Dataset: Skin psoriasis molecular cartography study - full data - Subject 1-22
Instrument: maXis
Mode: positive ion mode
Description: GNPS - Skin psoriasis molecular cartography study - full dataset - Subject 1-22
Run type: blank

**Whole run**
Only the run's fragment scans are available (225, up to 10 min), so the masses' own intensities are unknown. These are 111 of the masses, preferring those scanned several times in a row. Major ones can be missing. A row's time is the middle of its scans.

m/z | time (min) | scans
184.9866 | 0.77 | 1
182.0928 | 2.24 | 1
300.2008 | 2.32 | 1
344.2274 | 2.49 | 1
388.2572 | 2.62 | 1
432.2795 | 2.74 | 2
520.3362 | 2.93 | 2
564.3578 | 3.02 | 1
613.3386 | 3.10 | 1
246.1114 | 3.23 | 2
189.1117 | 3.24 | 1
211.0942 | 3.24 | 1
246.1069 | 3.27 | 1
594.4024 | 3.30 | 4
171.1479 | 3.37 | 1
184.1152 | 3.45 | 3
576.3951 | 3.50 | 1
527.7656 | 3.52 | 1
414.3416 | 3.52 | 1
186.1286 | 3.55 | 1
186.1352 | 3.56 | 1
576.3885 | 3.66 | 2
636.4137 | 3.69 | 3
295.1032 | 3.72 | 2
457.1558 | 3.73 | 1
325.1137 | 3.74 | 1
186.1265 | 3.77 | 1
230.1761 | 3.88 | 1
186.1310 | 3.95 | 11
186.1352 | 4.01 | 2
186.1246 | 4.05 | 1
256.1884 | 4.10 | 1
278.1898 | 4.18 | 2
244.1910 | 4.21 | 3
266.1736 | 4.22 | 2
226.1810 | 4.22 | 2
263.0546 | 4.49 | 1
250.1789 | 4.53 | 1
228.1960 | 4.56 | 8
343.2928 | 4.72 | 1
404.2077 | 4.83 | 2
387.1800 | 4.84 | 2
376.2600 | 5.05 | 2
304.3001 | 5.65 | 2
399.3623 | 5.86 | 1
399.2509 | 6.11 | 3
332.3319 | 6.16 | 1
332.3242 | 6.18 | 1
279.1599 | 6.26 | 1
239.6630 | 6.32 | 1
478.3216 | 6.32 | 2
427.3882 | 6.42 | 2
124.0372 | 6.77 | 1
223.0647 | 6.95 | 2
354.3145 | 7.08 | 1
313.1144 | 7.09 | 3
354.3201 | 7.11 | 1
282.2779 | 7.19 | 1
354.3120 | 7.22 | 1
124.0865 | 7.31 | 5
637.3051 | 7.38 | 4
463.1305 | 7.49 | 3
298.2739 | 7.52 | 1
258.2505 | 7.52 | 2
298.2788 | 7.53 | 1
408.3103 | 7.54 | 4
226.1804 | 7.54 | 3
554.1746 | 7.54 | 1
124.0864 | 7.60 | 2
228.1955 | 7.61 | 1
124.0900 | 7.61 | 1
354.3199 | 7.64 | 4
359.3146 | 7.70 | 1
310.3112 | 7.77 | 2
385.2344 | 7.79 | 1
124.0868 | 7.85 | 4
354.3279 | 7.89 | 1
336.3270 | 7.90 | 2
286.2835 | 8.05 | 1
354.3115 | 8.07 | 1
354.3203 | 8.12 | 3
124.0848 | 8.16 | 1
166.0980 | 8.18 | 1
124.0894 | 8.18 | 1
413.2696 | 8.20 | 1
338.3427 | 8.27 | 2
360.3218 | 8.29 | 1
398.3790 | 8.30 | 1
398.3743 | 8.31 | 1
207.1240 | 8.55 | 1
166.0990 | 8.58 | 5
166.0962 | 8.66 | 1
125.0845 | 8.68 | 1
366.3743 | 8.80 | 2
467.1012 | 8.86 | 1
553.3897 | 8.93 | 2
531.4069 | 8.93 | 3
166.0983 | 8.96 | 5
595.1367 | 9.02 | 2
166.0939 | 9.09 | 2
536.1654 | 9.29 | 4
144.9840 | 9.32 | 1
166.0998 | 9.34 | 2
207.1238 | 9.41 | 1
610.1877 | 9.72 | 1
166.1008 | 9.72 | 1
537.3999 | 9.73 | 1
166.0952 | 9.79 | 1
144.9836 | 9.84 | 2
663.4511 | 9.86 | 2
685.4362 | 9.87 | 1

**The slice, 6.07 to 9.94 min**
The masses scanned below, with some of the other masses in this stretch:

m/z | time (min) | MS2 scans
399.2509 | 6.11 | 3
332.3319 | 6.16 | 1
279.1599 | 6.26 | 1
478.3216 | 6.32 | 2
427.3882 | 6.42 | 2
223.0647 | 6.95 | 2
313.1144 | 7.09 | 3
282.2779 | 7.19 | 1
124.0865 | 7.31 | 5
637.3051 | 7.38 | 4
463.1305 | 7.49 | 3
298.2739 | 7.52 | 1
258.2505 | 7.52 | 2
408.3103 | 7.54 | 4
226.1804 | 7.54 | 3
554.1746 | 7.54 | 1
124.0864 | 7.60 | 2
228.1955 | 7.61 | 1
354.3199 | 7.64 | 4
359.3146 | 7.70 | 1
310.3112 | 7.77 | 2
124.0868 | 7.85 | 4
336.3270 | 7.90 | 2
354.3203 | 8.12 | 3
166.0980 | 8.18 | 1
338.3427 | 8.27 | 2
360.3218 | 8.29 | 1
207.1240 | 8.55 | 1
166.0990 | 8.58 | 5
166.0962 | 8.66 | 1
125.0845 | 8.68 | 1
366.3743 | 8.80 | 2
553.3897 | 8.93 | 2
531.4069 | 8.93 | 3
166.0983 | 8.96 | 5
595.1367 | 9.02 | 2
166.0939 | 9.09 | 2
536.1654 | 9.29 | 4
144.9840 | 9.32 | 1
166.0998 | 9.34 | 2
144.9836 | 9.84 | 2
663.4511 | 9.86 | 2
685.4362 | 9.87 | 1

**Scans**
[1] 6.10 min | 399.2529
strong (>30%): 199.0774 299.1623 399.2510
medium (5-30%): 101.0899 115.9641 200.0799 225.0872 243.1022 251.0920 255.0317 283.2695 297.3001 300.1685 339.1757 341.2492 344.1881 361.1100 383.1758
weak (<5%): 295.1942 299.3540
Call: [M+H]+ of C18H39O7P; a weak lead is Tri(butoxyethyl)phosphate, CCCCOCCOP(=O)(OCCOCCCC)OCCOCCCC or something close to it. (p = 0.59). Likely class: Organic phosphoric acids and derivatives. A better scan would help confirm this.
Candidates for C18H39O7P [M+H]+, with the chance of each: Tri(butoxyethyl)phosphate, CCCCOCCOP(=O)(OCCOCCCC)OCCOCCCC, p=0.58; tris[1-(2-methylpropoxy)ethyl] phosphate, CC(C)COC(C)OP(=O)(OC(C)OCC(C)C)OC(C)OCC(C)C, p=0.06; tris(1-propoxypropyl) phosphate, CCCOC(CC)OP(=O)(OC(CC)OCCC)OC(CC)OCCC, p=0.04; other, p=0.32
Assigned peaks: 399.2510 precursor; 299.1623 C12H28O6P+; 225.0872 C8H18O5P+

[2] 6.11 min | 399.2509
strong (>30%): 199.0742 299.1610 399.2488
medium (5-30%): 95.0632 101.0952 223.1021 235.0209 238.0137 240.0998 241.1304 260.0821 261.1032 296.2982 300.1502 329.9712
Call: [M+H]+ of C18H39O7P; a weak lead is Tri(butoxyethyl)phosphate, CCCCOCCOP(=O)(OCCOCCCC)OCCOCCCC or something close to it.

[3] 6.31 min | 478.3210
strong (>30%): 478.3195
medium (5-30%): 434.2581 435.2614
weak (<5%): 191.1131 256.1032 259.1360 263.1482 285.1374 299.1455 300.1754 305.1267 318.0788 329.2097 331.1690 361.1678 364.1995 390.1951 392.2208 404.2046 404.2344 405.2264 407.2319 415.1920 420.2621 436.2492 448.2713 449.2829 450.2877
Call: [M+H]+ of C33H39N3; best candidate, uncertain: CCN=C1C=CC(=C(c2ccc(N(CC)CC)cc2)c2ccc(N(CC)CC)cc2)c2ccccc21. (p = 0.50).
Candidates, with the chance of each: CCN=C1C=CC(=C(c2ccc(N(CC)CC)cc2)c2ccc(N(CC)CC)cc2)c2ccccc21 as [M+H]+, p=0.50; cascade blue, CCNc1cc(C(=C2C=CC(=[N+](CC)CC)C=C2)c2ccc(N(CC)CC)cc2)cc2ccccc12 as [M]+, p=0.06; CCN=C1C=CC(=C(c2ccc(N(CC)CC)cc2)c2cccc(N(CC)CC)c2)c2ccccc21 as [M+H]+, p=0.05; other, p=0.39
Assigned peaks: 478.3195 precursor; 449.2829 C31H35N3+•; 448.2713 C31H34N3+; 434.2581 C30H32N3+; 404.2344 C30H30N+; 300.1754 C22H22N+; 285.1374 C20H17N2+; 259.1360 C19H17N+•

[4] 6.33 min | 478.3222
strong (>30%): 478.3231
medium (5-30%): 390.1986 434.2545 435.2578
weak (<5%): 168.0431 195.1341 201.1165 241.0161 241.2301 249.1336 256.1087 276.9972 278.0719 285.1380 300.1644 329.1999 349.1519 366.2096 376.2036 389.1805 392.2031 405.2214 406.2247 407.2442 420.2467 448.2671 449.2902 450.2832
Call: The ion is C33H40N3+. A better scan would help confirm this.

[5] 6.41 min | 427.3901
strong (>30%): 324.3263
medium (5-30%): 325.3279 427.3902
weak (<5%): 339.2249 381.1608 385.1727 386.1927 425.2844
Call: [M+H]+ of C25H50N2O3; a weak lead is carboxymethyl-dimethyl-[3-(octadecanoylamino)propyl]azanium, CCCCCCCCCCCCCCCCCC(=O)NCCC[N+](C)(C)CC(=O)[O-] or something close to it. (p = 0.61).
Assigned peaks: 427.3902 precursor; 324.3263 C21H42NO+

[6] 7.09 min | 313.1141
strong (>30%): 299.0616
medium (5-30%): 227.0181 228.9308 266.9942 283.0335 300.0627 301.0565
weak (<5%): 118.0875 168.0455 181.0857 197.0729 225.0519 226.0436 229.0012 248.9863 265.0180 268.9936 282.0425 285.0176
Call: Reads as siloxane background ion. (p = 0.95)

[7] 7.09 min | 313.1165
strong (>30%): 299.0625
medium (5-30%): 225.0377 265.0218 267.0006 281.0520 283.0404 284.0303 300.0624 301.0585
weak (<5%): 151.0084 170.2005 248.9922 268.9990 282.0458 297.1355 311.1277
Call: Reads as siloxane background ion. (p = 0.95)

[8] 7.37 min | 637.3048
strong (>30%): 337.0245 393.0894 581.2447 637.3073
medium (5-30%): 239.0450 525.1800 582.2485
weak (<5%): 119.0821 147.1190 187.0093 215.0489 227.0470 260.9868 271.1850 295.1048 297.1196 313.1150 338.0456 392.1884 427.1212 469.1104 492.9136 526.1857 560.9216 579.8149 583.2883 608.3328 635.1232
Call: Tentative composition C33H51O8P2+. (p = 0.58).
Candidates for C33H50O8P2 [M+H]+, with the chance of each: CC(C)(C)c1ccc(OP2(=O)OCC3(CO2)COP(=O)(Oc2ccc(C(C)(C)C)cc2C(C)(C)C)OC3)c(C(C)(C)C)c1, p=0.47; other, p=0.53
Assigned peaks: 637.3073 precursor; 581.2447 C29H43O8P2+; 525.1800 C25H35O8P2+; 295.1048 C8H25O7P2+; 227.0470 C10H12O4P+

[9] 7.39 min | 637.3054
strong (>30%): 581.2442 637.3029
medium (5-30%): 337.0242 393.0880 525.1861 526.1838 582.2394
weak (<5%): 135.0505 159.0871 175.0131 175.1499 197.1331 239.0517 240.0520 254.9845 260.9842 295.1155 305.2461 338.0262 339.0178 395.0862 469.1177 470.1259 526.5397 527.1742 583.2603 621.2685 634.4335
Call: Tentative composition C33H51O8P2+. (p = 0.58).
Candidates for C33H50O8P2 [M+H]+, with the chance of each: CC(C)(C)c1ccc(OP2(=O)OCC3(CO2)COP(=O)(Oc2ccc(C(C)(C)C)cc2C(C)(C)C)OC3)c(C(C)(C)C)c1, p=0.47; other, p=0.53
Assigned peaks: 637.3029 precursor; 583.2603 C29H45O8P2+; 581.2442 C29H43O8P2+; 526.1838 C25H36O8P2+•; 469.1177 C21H27O8P2+; 393.0880 C15H23O8P2+; 260.9842 C12H7O3P2+

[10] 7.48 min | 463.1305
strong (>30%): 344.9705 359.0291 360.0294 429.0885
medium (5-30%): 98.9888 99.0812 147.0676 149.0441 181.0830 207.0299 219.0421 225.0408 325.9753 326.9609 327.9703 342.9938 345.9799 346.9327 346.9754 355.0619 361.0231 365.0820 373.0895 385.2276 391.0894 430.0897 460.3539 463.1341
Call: Reads as siloxane background ion. A better scan would help confirm this. (p = 0.93)

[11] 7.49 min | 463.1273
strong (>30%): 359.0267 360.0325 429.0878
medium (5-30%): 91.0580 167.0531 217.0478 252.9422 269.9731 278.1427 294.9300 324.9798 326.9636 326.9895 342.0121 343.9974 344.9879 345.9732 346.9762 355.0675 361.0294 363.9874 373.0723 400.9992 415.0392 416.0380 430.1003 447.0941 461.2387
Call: Reads as siloxane background ion. A better scan would help confirm this. (p = 0.93)

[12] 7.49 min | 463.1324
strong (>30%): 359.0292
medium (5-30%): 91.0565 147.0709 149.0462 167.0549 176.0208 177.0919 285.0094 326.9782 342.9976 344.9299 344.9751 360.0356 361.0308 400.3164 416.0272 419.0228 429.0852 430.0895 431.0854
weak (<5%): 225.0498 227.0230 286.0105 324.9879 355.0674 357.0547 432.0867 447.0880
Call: Reads as siloxane background ion. (p = 0.95)

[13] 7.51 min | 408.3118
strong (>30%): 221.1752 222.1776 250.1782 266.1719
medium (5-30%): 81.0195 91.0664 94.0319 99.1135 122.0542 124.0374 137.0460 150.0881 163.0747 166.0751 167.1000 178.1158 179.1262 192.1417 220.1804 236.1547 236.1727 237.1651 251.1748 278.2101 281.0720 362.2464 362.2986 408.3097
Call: Tentative composition C24H42NO4+. (p = 0.66).
Assigned peaks: 408.3097 precursor; 278.2101 C17H28NO2+; 250.1782 C15H24NO2+; 221.1752 C11H25O4+; 179.1262 C8H19O4+; 163.0747 C10H11O2+

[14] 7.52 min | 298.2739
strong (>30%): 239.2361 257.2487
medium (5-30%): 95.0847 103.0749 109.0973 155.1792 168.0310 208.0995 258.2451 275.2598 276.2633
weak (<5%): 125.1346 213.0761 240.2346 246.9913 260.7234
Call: The ion is C18H36NO2+. A better scan would help confirm this. (p = 0.94).
Assigned peaks: 257.2487 C16H33O2+; 239.2361 C16H31O+; 155.1792 C11H23+; 103.0749 C5H11O2+; 95.0847 C7H11+

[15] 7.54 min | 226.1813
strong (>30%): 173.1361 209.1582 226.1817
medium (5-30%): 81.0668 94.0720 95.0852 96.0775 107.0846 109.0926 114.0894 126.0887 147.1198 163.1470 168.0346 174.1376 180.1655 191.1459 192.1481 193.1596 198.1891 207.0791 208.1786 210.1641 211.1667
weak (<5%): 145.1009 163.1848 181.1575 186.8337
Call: The ion is C13H24NO2+. A better scan would help confirm this.

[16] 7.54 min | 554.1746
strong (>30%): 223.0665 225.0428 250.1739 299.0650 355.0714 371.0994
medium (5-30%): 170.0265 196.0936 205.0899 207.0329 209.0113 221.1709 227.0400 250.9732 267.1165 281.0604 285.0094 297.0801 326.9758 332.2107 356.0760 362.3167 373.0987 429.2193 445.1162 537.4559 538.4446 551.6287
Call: Reads as siloxane background ion. A better scan would help confirm this. (p = 0.93)

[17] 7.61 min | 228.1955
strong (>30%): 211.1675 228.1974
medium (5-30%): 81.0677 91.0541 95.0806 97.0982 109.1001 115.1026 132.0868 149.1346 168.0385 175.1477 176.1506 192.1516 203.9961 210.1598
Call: The ion is C13H26NO2+.

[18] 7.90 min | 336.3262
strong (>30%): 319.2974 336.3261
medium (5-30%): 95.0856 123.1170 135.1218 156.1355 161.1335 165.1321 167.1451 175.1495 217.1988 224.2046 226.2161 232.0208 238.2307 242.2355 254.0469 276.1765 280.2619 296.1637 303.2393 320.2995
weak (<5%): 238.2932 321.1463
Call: Tentative composition C22H42NO+.

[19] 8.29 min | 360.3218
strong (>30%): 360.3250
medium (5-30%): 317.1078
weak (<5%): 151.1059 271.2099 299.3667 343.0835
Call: The ion is C22H43NNaO+. This ion alone may not settle the call.

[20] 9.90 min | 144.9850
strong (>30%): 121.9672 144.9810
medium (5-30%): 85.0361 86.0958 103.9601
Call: Reads as inorganic or metal-containing ion. (p = 0.80)

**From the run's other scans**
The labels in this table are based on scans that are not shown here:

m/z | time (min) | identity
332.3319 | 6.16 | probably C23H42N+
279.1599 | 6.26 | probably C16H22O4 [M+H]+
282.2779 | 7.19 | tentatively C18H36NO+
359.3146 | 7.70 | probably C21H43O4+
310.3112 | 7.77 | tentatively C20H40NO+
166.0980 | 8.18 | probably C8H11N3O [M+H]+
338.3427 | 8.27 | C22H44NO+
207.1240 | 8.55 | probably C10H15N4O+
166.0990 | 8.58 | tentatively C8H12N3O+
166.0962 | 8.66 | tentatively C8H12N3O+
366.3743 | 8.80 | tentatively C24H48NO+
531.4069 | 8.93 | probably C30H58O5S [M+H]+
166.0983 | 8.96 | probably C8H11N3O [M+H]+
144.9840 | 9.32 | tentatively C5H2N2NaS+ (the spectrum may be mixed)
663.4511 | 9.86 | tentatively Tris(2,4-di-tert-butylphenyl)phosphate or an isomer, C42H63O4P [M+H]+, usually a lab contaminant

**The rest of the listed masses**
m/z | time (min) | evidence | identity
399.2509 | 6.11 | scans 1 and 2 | tentatively Tri(butoxyethyl)phosphate or an isomer, C18H39O7P [M+H]+, usually a lab contaminant
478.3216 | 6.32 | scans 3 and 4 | tentatively CCN=C1C=CC(=C(c2ccc(N(CC)CC)cc2)c2ccc(N(CC)CC)cc2)c2ccccc21, C33H39N3 [M+H]+, usually a lab contaminant
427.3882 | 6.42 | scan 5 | tentatively carboxymethyl-dimethyl-[3-(octadecanoylamino)propyl]azanium or an isomer, C25H50N2O3 [M+H]+, usually a lab contaminant
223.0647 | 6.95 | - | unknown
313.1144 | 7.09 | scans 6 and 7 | probably a siloxane background ion
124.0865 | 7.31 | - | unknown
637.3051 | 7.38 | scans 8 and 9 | tentatively C33H51O8P2+
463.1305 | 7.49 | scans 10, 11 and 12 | probably a siloxane background ion
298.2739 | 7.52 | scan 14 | probably C18H36NO2+
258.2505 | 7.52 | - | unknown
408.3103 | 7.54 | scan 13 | tentatively C24H42NO4+
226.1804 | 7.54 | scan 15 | probably C13H24NO2+
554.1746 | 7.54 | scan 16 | probably a siloxane background ion
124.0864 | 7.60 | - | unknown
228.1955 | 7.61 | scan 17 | probably C13H26NO2+
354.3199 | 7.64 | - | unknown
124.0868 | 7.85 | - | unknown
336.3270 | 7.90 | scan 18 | tentatively C22H42NO+
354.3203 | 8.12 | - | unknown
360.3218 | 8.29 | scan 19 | probably C22H43NNaO+
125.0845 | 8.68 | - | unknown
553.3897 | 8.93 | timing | probably [M+Na]+ of the molecule that gives 531.4069 (C30H58O5S)
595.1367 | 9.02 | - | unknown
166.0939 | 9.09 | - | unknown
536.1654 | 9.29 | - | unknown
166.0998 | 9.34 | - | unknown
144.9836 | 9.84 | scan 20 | probably an inorganic or metal-containing ion
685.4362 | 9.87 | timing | probably [M+Na]+ of the molecule that gives 663.4511 (tentatively Tris(2,4-di-tert-butylphenyl)phosphate or an isomer), usually a lab contaminant

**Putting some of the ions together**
- At 8.93 min, 2 masses probably come from one molecule, C30H58O5S: 531.4069 [M+H]+ and 553.3897 [M+Na]+.
- At 9.86 min, 2 masses probably come from one molecule, tentatively Tris(2,4-di-tert-butylphenyl)phosphate or an isomer (C42H63O4P), usually a lab contaminant: 663.4511 [M+H]+ and 685.4362 [M+Na]+.